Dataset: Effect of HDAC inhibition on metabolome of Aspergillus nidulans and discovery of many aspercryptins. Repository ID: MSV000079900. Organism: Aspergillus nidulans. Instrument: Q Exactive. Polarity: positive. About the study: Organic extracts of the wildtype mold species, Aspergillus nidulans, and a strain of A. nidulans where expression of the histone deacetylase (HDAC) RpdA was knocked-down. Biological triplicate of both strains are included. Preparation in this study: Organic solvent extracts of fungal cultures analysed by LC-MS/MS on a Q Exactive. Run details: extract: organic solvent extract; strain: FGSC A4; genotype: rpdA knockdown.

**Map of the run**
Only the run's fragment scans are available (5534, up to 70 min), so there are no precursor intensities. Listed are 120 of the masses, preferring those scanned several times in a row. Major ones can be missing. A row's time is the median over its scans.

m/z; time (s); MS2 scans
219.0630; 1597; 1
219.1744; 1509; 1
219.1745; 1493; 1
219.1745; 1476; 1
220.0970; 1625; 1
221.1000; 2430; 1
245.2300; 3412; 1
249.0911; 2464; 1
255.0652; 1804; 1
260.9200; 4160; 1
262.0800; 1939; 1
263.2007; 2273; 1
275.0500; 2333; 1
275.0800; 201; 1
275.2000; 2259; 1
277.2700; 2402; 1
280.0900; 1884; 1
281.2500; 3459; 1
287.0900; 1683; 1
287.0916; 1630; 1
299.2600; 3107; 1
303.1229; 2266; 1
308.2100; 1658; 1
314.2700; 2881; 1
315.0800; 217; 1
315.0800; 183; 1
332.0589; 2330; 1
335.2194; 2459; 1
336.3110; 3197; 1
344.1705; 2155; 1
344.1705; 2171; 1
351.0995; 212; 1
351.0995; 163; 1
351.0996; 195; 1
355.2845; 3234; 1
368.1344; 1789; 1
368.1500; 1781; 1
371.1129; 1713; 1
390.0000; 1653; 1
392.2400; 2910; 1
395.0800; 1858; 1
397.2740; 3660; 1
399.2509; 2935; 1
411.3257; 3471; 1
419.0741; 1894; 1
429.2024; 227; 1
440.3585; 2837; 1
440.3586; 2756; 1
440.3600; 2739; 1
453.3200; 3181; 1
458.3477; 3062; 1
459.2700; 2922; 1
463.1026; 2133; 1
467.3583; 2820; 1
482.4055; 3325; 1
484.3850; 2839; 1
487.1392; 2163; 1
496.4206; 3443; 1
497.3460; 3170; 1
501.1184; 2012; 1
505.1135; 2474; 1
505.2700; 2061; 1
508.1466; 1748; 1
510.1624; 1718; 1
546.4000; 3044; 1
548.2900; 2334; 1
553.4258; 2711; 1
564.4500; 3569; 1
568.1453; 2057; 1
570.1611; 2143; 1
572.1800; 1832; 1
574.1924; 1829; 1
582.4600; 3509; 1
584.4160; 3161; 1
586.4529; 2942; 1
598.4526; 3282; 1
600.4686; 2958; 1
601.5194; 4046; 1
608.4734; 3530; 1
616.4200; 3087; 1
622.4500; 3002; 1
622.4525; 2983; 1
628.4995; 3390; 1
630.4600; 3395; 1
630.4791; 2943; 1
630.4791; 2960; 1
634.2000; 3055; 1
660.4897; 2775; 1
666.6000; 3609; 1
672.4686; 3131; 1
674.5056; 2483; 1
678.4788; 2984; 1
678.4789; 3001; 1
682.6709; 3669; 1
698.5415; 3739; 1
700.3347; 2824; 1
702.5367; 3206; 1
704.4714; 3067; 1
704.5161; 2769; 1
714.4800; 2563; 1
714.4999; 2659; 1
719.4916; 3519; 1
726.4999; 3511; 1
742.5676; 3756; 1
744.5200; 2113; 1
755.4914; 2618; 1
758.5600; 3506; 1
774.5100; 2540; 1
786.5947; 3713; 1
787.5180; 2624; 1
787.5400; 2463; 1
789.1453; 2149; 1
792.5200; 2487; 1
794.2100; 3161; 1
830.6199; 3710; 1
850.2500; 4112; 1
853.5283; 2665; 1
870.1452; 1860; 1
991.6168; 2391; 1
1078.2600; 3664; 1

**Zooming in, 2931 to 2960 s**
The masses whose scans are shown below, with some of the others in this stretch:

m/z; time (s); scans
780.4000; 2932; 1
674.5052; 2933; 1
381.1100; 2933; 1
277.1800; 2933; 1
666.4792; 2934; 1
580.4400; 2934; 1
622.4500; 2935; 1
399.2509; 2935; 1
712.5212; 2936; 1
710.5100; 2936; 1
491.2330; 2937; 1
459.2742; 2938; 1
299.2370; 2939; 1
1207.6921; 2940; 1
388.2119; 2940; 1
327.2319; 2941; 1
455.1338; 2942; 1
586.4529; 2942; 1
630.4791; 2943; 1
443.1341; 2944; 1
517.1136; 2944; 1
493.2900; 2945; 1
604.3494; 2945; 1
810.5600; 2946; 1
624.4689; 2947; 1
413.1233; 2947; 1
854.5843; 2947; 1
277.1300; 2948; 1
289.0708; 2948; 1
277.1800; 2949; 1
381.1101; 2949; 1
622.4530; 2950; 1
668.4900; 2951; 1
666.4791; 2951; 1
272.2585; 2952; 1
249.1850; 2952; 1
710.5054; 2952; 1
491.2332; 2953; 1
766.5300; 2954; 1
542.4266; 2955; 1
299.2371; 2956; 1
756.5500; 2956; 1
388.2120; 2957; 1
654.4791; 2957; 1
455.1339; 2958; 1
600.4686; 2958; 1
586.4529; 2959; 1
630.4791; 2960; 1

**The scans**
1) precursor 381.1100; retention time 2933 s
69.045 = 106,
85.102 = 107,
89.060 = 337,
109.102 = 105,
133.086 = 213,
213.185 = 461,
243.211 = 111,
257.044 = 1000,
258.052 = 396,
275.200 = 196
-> By mass alone: 109.102 C8H13+, 89.060 C4H9O2+, 85.102 C6H13+, 69.045 C3H5N2+.

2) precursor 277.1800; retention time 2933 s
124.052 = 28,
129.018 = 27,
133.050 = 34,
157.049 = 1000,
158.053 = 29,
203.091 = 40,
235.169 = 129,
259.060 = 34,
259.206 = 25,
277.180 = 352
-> Best ion formula, uncertain: C17H25O3+. The call may need more than this one scan. Much of the strong signal is not assigned to this ion.

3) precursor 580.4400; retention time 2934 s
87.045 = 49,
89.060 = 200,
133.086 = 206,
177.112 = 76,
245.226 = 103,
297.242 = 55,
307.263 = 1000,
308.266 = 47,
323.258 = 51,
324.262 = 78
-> Ion C30H62NO9+, likely [M+NH4]+ of C30H58O9; structure open. (p = 0.75).
Assigned peaks:
87.045 C4H7O2+
89.060 C4H9O2+
133.086 C6H13O3+
177.112 C8H17O4+
245.226 C18H29+
297.242 C18H33O3+
307.263 C20H35O2+
Structure candidates for C30H58O9 [M+NH4]+, most likely first:
14% CCCCCCC(O)CC=CCCCCCCCC(=O)OCCOCCOCCOCCOCCOCCO (in silico)
86% none of these

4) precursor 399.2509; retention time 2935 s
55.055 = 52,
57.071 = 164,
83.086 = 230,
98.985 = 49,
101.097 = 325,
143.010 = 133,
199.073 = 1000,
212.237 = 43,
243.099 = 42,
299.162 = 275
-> Neutral formula C18H39O7P ([M+H]+); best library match Tri(butoxyethyl)phosphate, SMILES CCCCOCCOP(=O)(OCCOCCCC)OCCOCCCC. A positional isomer or stereoisomer could give the same spectrum.
Assigned peaks:
57.071 C4H9+
83.086 C6H11+
98.985 H4O4P+
101.097 C6H13O+
143.010 C2H8O5P+
199.073 C6H16O5P+
243.099 C8H20O6P+
299.162 C12H28O6P+

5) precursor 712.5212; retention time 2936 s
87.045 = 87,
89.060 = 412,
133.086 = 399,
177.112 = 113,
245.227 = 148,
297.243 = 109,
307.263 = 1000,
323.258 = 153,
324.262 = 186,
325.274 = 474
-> Ion C36H74NO12+, likely [M+NH4]+ of C36H70O12; structure open. (p = 0.81). Class: Fatty Acyls.
Assigned peaks:
87.045 C4H7O2+
89.060 C4H9O2+
133.086 C6H13O3+
177.112 C8H17O4+
245.227 C18H29+
297.243 C18H33O3+
307.263 C20H35O2+
323.258 C20H35O3+
325.274 C20H37O3+
Structure candidates for C36H70O12 [M+NH4]+, most likely first:
10% CCCCCCC(O)CC=CCCCCCCCC(=O)OCCOCCOCCOCCOCCOCCOCCOCCOCCO (in silico)
90% none of these

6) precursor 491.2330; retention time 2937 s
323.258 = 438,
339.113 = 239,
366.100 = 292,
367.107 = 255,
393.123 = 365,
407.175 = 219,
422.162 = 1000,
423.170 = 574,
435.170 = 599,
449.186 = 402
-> The ion is C32H31N2O3+. (p = 0.99). Class: Prenol lipids.
Assigned peaks:
339.113 C22H15N2O2+
366.100 C23H14N2O3+•
367.107 C23H15N2O3+
393.123 C25H17N2O3+
407.175 C27H23N2O2+
422.162 C27H22N2O3+•
423.170 C27H23N2O3+
435.170 C28H23N2O3+
449.186 C29H25N2O3+

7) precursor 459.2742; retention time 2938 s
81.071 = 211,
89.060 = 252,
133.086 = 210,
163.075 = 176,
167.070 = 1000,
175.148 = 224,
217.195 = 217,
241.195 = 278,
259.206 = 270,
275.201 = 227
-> The ion is C27H39O6+. (p = 0.97).
Assigned peaks:
81.071 C6H9+
163.075 C10H11O2+
167.070 C9H11O3+
175.148 C13H19+
217.195 C16H25+
241.195 C18H25+
259.206 C18H27O+
275.201 C18H27O2+

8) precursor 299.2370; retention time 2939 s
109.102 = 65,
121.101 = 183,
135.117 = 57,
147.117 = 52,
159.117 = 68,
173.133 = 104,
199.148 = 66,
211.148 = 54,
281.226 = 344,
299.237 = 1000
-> The ion is C21H31O+. (p = 1.00).
Assigned peaks:
109.102 C8H13+
121.101 C9H13+
135.117 C10H15+
147.117 C11H15+
159.117 C12H15+
173.133 C13H17+
199.148 C15H19+
211.148 C16H19+
281.226 C21H29+
299.237 C21H31O+ precursor

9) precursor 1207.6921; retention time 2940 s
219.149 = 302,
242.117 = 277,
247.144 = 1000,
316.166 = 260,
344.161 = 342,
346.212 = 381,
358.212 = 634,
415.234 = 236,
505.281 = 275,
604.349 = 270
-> Tentatively Nidulanin A, C=CC(C)(C)Nc1ccccc1C(=O)CC1NC(=O)C(C(C)C)NC(=O)C(C(C)C)NC(=O)C(Cc2ccccc2)NC1=O or a related isomer (C34H45N5O5, [2M+H]+). Another ion of the same compound would help confirm this. (p = 0.52).
Assigned peaks:
219.149 C13H19N2O+
242.117 C15H16NO2+
247.144 C14H19N2O2+
316.166 C17H22N3O3+
344.161 C18H22N3O4+

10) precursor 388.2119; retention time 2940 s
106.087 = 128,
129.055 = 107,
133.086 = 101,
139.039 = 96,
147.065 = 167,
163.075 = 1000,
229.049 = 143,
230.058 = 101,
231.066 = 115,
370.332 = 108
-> Ion C22H30NO5+, likely [M+H]+ of C22H29NO5; structure open. (p = 0.79).
Assigned peaks:
106.087 C4H12NO2+
129.055 C6H9O3+
139.039 C7H7O3+
147.065 C6H11O4+
163.075 C10H11O2+
229.049 C13H9O4+
230.058 C13H10O4+•
231.066 C13H11O4+

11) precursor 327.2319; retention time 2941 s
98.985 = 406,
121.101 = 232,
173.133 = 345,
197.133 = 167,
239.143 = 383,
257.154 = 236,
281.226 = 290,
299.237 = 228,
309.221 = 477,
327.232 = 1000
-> The ion is C22H31O2+. (p = 1.00).
Assigned peaks:
121.101 C9H13+
173.133 C13H17+
197.133 C15H17+
239.143 C17H19O+
257.154 C17H21O2+
281.226 C21H29+
299.237 C21H31O+
309.221 C22H29O+
327.232 C22H31O2+ precursor

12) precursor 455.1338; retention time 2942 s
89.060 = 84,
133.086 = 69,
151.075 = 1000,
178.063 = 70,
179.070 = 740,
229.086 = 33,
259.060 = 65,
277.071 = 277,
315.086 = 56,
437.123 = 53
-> Ion C24H23O9+, likely [M+H]+ of C24H22O9; structure open. (p = 0.77).
Assigned peaks:
89.060 C4H9O2+
133.086 C6H13O3+
151.075 C9H11O2+
179.070 C10H11O3+
259.060 C14H11O5+
277.071 C14H13O6+
315.086 C17H15O6+
437.123 C24H21O8+

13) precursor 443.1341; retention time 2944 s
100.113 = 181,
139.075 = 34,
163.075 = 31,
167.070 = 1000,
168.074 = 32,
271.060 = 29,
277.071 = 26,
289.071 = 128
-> The ion is C23H23O9+. (p = 0.94).
Assigned peaks:
167.070 C9H11O3+
289.071 C15H13O6+

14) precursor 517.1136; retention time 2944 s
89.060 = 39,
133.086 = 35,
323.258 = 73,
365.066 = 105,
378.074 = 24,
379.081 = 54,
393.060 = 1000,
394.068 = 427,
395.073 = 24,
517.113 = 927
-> The ion is C28H21O10+. (p = 0.99).
Assigned peaks:
365.066 C20H13O7+
379.081 C21H15O7+
393.060 C21H13O8+
394.068 C21H14O8+•
517.113 C28H21O10+ precursor

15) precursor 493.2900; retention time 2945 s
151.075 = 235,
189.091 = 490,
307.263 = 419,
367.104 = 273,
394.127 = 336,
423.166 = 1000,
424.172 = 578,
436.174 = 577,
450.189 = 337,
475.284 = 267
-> Not annotated.

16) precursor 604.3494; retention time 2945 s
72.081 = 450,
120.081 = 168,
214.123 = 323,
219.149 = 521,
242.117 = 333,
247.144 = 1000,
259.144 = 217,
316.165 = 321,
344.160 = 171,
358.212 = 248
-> Tentatively Nidulanin A, C=CC(C)(C)Nc1ccccc1C(=O)CC1NC(=O)C(C(C)C)NC(=O)C(C(C)C)NC(=O)C(Cc2ccccc2)NC1=O or a related isomer (C34H45N5O5, [M+H]+). (p = 0.57). Class: Carboxylic acids and derivatives.
Assigned peaks:
72.081 C4H10N+
120.081 C8H10N+
214.123 C14H16NO+
219.149 C13H19N2O+
242.117 C15H16NO2+
247.144 C14H19N2O2+
259.144 C15H19N2O2+
316.165 C17H22N3O3+
344.160 C18H22N3O4+
358.212 C20H28N3O3+

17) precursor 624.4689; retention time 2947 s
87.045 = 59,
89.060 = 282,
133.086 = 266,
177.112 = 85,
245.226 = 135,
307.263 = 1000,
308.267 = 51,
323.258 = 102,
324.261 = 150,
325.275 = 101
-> Ion C32H66NO10+, likely [M+NH4]+ of C32H62O10; structure open. (p = 0.94).
Assigned peaks:
87.045 C4H7O2+
89.060 C4H9O2+
133.086 C6H13O3+
177.112 C8H17O4+
245.226 C18H29+
307.263 C20H35O2+
323.258 C20H35O3+
325.275 C20H37O3+

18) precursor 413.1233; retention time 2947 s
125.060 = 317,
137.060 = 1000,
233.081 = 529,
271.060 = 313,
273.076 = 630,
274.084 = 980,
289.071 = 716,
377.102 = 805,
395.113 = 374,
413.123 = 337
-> The ion is C22H21O8+. (p = 0.99).
Assigned peaks:
125.060 C7H9O2+
137.060 C8H9O2+
233.081 C13H13O4+
271.060 C15H11O5+
273.076 C15H13O5+
274.084 C15H14O5+•
289.071 C15H13O6+
377.102 C22H17O6+
395.113 C22H19O7+
413.123 C22H21O8+ precursor

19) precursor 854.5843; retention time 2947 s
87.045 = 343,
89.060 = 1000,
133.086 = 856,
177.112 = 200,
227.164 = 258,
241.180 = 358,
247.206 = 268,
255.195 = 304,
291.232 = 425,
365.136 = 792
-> Ion C43H84NO15+, likely [M+NH4]+ of C43H80O15; structure open. (p = 0.75). Class: Phenol ethers.
Assigned peaks:
87.045 C4H7O2+
89.060 C4H9O2+
133.086 C6H13O3+
177.112 C8H17O4+
227.164 C13H23O3+
241.180 C14H25O3+
247.206 C17H27O+
255.195 C15H27O3+
291.232 C19H31O2+
Structure candidates for C43H80O15 [M+NH4]+, most likely first:
44% CCCCCCCCCc1ccc(OCCOCCOCCOCCOCCOCCOCCOCCOCCOCCOCCOCCOCCOCCO)cc1
56% none of these

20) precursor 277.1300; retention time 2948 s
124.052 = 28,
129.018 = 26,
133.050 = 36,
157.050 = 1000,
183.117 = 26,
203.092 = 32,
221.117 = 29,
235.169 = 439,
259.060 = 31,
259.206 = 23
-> Likely Triethyl citrate, CCOC(=O)CC(O)(CC(=O)OCC)C(=O)OCC or a close isomer (C12H20O7, [M+H]+). (p = 0.90).
Assigned peaks:
157.050 C7H9O4+
Structure candidates for C12H20O7 [M+H]+, most likely first:
46% Triethyl citrate, CCOC(=O)CC(O)(CC(=O)OCC)C(=O)OCC
5% 2,5-diethoxy-3-ethoxycarbonyl-5-oxopentanoic acid, CCOC(=O)CC(C(=O)OCC)C(OCC)C(=O)O
3% CCOC(=O)C1OC(C)(OCC)OC1C(=O)OCC
46% none of these

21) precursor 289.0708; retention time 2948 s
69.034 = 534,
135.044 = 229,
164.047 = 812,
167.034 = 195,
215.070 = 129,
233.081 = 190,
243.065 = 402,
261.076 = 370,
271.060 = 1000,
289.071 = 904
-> The ion is C15H13O6+. (p = 1.00).
Assigned peaks:
69.034 C4H5O+
135.044 C8H7O2+
164.047 C9H8O3+•
167.034 C8H7O4+
215.070 C13H11O3+
233.081 C13H13O4+
243.065 C14H11O4+
261.076 C14H13O5+
271.060 C15H11O5+
289.071 C15H13O6+ precursor

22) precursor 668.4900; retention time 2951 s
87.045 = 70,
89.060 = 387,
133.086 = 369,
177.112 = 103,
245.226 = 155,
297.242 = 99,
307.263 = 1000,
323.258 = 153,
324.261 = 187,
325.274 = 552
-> By mass alone: 89.060 C4H9O2+, 87.045 C4H7O2+.

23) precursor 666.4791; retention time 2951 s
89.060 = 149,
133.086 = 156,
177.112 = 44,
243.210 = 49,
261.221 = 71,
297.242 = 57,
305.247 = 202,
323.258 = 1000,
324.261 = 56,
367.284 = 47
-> Best ion formula, uncertain: C34H68NO11+. (p = 0.74).
Assigned peaks:
89.060 C4H9O2+
133.086 C6H13O3+
177.112 C8H17O4+
261.221 C18H29O+
297.242 C18H33O3+
305.247 C20H33O2+
323.258 C20H35O3+
Structure candidates for C34H64O11 [M+NH4]+, most likely first:
7% O=CCCCCCCCC=CCCCCCCCC(=O)OCCOCCOCCOCCOCCOCCOCCOCCO (in silico)
4% CCCCCC1OC1CC=CCCCCCCCC(=O)OCCOCCOCCOCCOCCOCCOCCOCCO (in silico)
89% none of these

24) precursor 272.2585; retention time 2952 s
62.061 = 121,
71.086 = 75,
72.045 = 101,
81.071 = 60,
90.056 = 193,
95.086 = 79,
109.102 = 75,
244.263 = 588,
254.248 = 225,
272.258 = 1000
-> Ion C16H34NO2+, likely [M+H]+ of C16H33NO2; structure open. (p = 0.81).
Assigned peaks:
62.061 C2H8NO+
71.086 C5H11+
72.045 C3H6NO+
81.071 C6H9+
90.056 C3H8NO2+
95.086 C7H11+
109.102 C8H13+
244.263 C15H34NO+
254.248 C16H32NO+
272.258 C16H34NO2+ precursor

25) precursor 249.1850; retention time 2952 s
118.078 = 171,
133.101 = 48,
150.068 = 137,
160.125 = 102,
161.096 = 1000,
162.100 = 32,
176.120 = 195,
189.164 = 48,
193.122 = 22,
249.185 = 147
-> The ion is C16H25O2+. (p = 0.98).
Assigned peaks:
118.078 C9H10+•
133.101 C10H13+
150.068 C9H10O2+•
160.125 C12H16+•
161.096 C11H13O+
176.120 C12H16O+•
189.164 C14H21+
249.185 C16H25O2+ precursor

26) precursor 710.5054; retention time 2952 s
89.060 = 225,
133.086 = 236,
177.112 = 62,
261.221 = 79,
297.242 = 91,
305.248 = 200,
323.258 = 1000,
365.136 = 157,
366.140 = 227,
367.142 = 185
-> Best ion formula, uncertain: C36H72NO12+. (p = 0.79).
Assigned peaks:
89.060 C4H9O2+
133.086 C6H13O3+
177.112 C8H17O4+
261.221 C18H29O+
297.242 C18H33O3+
305.248 C20H33O2+
323.258 C20H35O3+
366.140 C14H24NO10+

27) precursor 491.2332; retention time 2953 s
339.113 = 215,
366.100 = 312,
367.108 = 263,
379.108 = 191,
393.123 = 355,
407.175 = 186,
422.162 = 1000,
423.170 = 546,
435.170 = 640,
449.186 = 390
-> The ion is C32H31N2O3+. (p = 0.99).
Assigned peaks:
339.113 C22H15N2O2+
366.100 C23H14N2O3+•
367.108 C23H15N2O3+
379.108 C24H15N2O3+
393.123 C25H17N2O3+
407.175 C27H23N2O2+
422.162 C27H22N2O3+•
423.170 C27H23N2O3+
435.170 C28H23N2O3+
449.186 C29H25N2O3+

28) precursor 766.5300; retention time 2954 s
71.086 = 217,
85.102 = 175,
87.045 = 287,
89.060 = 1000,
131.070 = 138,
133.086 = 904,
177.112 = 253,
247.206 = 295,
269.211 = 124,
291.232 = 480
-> Tentatively CCCCCCCCCc1ccc(OCCOCCOCCOCCOCCOCCOCCOCCOCCOCCOCCOCCO)cc1 or a related isomer (C39H72O13, [M+NH4]+). (p = 0.52).
Assigned peaks:
71.086 C5H11+
85.102 C6H13+
87.045 C4H7O2+
89.060 C4H9O2+
131.070 C6H11O3+
133.086 C6H13O3+
177.112 C8H17O4+
247.206 C17H27O+
269.211 C16H29O3+
291.232 C19H31O2+
Structure candidates for C39H72O13 [M+NH4]+, most likely first:
33% CCCCCCCCCc1ccc(OCCOCCOCCOCCOCCOCCOCCOCCOCCOCCOCCOCCO)cc1
4% CCCCCCC(C)(C)c1ccc(OCCOCCOCCOCCOCCOCCOCCOCCOCCOCCOCCOCCO)cc1
63% none of these

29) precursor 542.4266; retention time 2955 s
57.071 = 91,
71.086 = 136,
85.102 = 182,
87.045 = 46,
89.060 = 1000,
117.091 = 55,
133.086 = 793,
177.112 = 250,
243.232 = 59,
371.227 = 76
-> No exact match. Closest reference: Polidocanol, CCCCCCCCCCCCOCCOCCOCCOCCOCCOCCOCCOCCOCCO ([M+NH4]+ 600.4681), shifted by -58.0419 (-C3H6O). Formula C27H56O9, [M+NH4]+.
Assigned peaks:
57.071 C4H9+
71.086 C5H11+
85.102 C6H13+
87.045 C4H7O2+
89.060 C4H9O2+
117.091 C6H13O2+
133.086 C6H13O3+
177.112 C8H17O4+
243.232 C15H31O2+
371.227 C16H35O9+

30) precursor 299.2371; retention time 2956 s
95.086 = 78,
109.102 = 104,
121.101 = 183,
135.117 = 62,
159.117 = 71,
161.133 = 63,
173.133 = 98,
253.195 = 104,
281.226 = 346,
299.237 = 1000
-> The ion is C21H31O+. (p = 1.00).
Assigned peaks:
95.086 C7H11+
109.102 C8H13+
121.101 C9H13+
135.117 C10H15+
159.117 C12H15+
161.133 C12H17+
173.133 C13H17+
253.195 C19H25+
281.226 C21H29+
299.237 C21H31O+ precursor

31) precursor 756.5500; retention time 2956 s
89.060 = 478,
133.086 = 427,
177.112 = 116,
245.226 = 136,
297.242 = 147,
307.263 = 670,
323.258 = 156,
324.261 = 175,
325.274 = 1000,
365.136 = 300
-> By mass alone: 89.060 C4H9O2+.

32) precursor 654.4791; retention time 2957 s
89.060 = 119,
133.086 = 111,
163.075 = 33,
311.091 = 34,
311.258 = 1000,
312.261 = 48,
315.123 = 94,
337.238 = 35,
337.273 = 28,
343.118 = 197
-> Formula candidates: C33H68NO11+ 0.53. If right, neutral C33H64O11, [M+NH4]+. Under C33H68NO11+: fragments: 311.258 C19H35O3+, 133.086 C6H13O3+, 89.060 C4H9O2+.

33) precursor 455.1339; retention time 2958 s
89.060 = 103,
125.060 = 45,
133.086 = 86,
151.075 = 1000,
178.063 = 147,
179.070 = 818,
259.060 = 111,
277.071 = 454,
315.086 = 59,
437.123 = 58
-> The ion is C24H23O9+. (p = 0.99).
Assigned peaks:
89.060 C4H9O2+
125.060 C7H9O2+
133.086 C6H13O3+
151.075 C9H11O2+
178.063 C10H10O3+•
179.070 C10H11O3+
259.060 C14H11O5+
277.071 C14H13O6+
315.086 C17H15O6+
437.123 C24H21O8+

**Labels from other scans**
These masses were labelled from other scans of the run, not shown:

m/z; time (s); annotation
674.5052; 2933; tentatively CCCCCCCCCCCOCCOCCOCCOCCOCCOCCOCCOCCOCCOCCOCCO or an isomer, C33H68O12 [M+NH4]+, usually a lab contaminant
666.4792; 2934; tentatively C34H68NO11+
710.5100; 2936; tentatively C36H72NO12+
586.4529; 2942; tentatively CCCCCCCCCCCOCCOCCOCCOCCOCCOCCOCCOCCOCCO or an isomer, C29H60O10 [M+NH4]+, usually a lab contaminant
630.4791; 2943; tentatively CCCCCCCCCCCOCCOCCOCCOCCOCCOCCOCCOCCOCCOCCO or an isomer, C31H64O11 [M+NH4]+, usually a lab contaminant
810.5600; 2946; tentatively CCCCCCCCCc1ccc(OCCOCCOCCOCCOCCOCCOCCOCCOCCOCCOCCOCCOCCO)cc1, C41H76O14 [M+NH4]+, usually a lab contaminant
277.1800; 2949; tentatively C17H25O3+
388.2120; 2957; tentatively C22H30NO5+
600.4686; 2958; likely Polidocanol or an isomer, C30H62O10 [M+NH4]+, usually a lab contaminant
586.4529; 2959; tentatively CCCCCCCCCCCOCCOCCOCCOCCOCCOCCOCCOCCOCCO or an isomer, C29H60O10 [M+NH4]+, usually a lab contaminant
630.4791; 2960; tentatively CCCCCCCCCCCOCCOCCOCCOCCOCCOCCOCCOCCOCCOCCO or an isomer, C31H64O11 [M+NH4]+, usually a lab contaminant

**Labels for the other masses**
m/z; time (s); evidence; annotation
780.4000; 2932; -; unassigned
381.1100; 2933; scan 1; unassigned
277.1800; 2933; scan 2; tentatively C17H25O3+ (the spectrum may be mixed)
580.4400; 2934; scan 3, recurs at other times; probably C30H58O9 [M+NH4]+ (perhaps background, or a peak's tail)
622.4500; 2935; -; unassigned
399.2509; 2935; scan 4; putatively Tri(butoxyethyl)phosphate, C18H39O7P [M+H]+, usually a lab contaminant
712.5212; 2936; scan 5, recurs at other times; probably C36H70O12 [M+NH4]+ (perhaps background, or a peak's tail)
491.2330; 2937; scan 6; C32H31N2O3+
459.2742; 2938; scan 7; C27H39O6+
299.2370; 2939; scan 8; C21H31O+
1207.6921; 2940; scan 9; tentatively Nidulanin A or an isomer, C34H45N5O5 [2M+H]+
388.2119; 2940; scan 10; probably C22H29NO5 [M+H]+
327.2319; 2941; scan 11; C22H31O2+
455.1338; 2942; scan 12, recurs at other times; probably C24H22O9 [M+H]+ (perhaps background, or a peak's tail)
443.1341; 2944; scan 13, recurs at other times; C23H23O9+ (perhaps background, or a peak's tail)
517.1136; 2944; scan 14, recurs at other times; C28H21O10+ (perhaps background, or a peak's tail)
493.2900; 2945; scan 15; unassigned
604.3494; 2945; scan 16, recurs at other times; tentatively Nidulanin A or an isomer, C34H45N5O5 [M+H]+ (perhaps background, or a peak's tail)
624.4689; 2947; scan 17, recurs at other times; probably C32H62O10 [M+NH4]+ (perhaps background, or a peak's tail)
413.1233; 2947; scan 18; C22H21O8+
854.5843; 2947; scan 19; probably C43H80O15 [M+NH4]+, in a PEG-type series, so probably a contaminant
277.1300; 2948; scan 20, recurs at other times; likely Triethyl citrate or an isomer, C12H20O7 [M+H]+, usually a lab contaminant (perhaps background, or a peak's tail)
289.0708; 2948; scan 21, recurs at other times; C15H13O6+ (perhaps background, or a peak's tail)
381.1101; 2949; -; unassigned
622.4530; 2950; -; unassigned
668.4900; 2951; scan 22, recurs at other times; unassigned (perhaps background, or a peak's tail)
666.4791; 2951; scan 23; tentatively C34H68NO11+
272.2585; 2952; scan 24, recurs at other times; probably C16H33NO2 [M+H]+ (perhaps background, or a peak's tail)
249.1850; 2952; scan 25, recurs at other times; C16H25O2+ (perhaps background, or a peak's tail)
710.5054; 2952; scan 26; tentatively C36H72NO12+
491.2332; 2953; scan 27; C32H31N2O3+
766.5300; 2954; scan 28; tentatively CCCCCCCCCc1ccc(OCCOCCOCCOCCOCCOCCOCCOCCOCCOCCOCCOCCO)cc1 or an isomer, C39H72O13 [M+NH4]+, usually a lab contaminant
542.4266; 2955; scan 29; probably C27H56O9 [M+NH4]+, in a PEG-type series, so probably a contaminant
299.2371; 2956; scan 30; C21H31O+
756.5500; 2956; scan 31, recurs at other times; unassigned (perhaps background, or a peak's tail)
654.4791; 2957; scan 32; unassigned
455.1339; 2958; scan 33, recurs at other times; C24H23O9+ (perhaps background, or a peak's tail)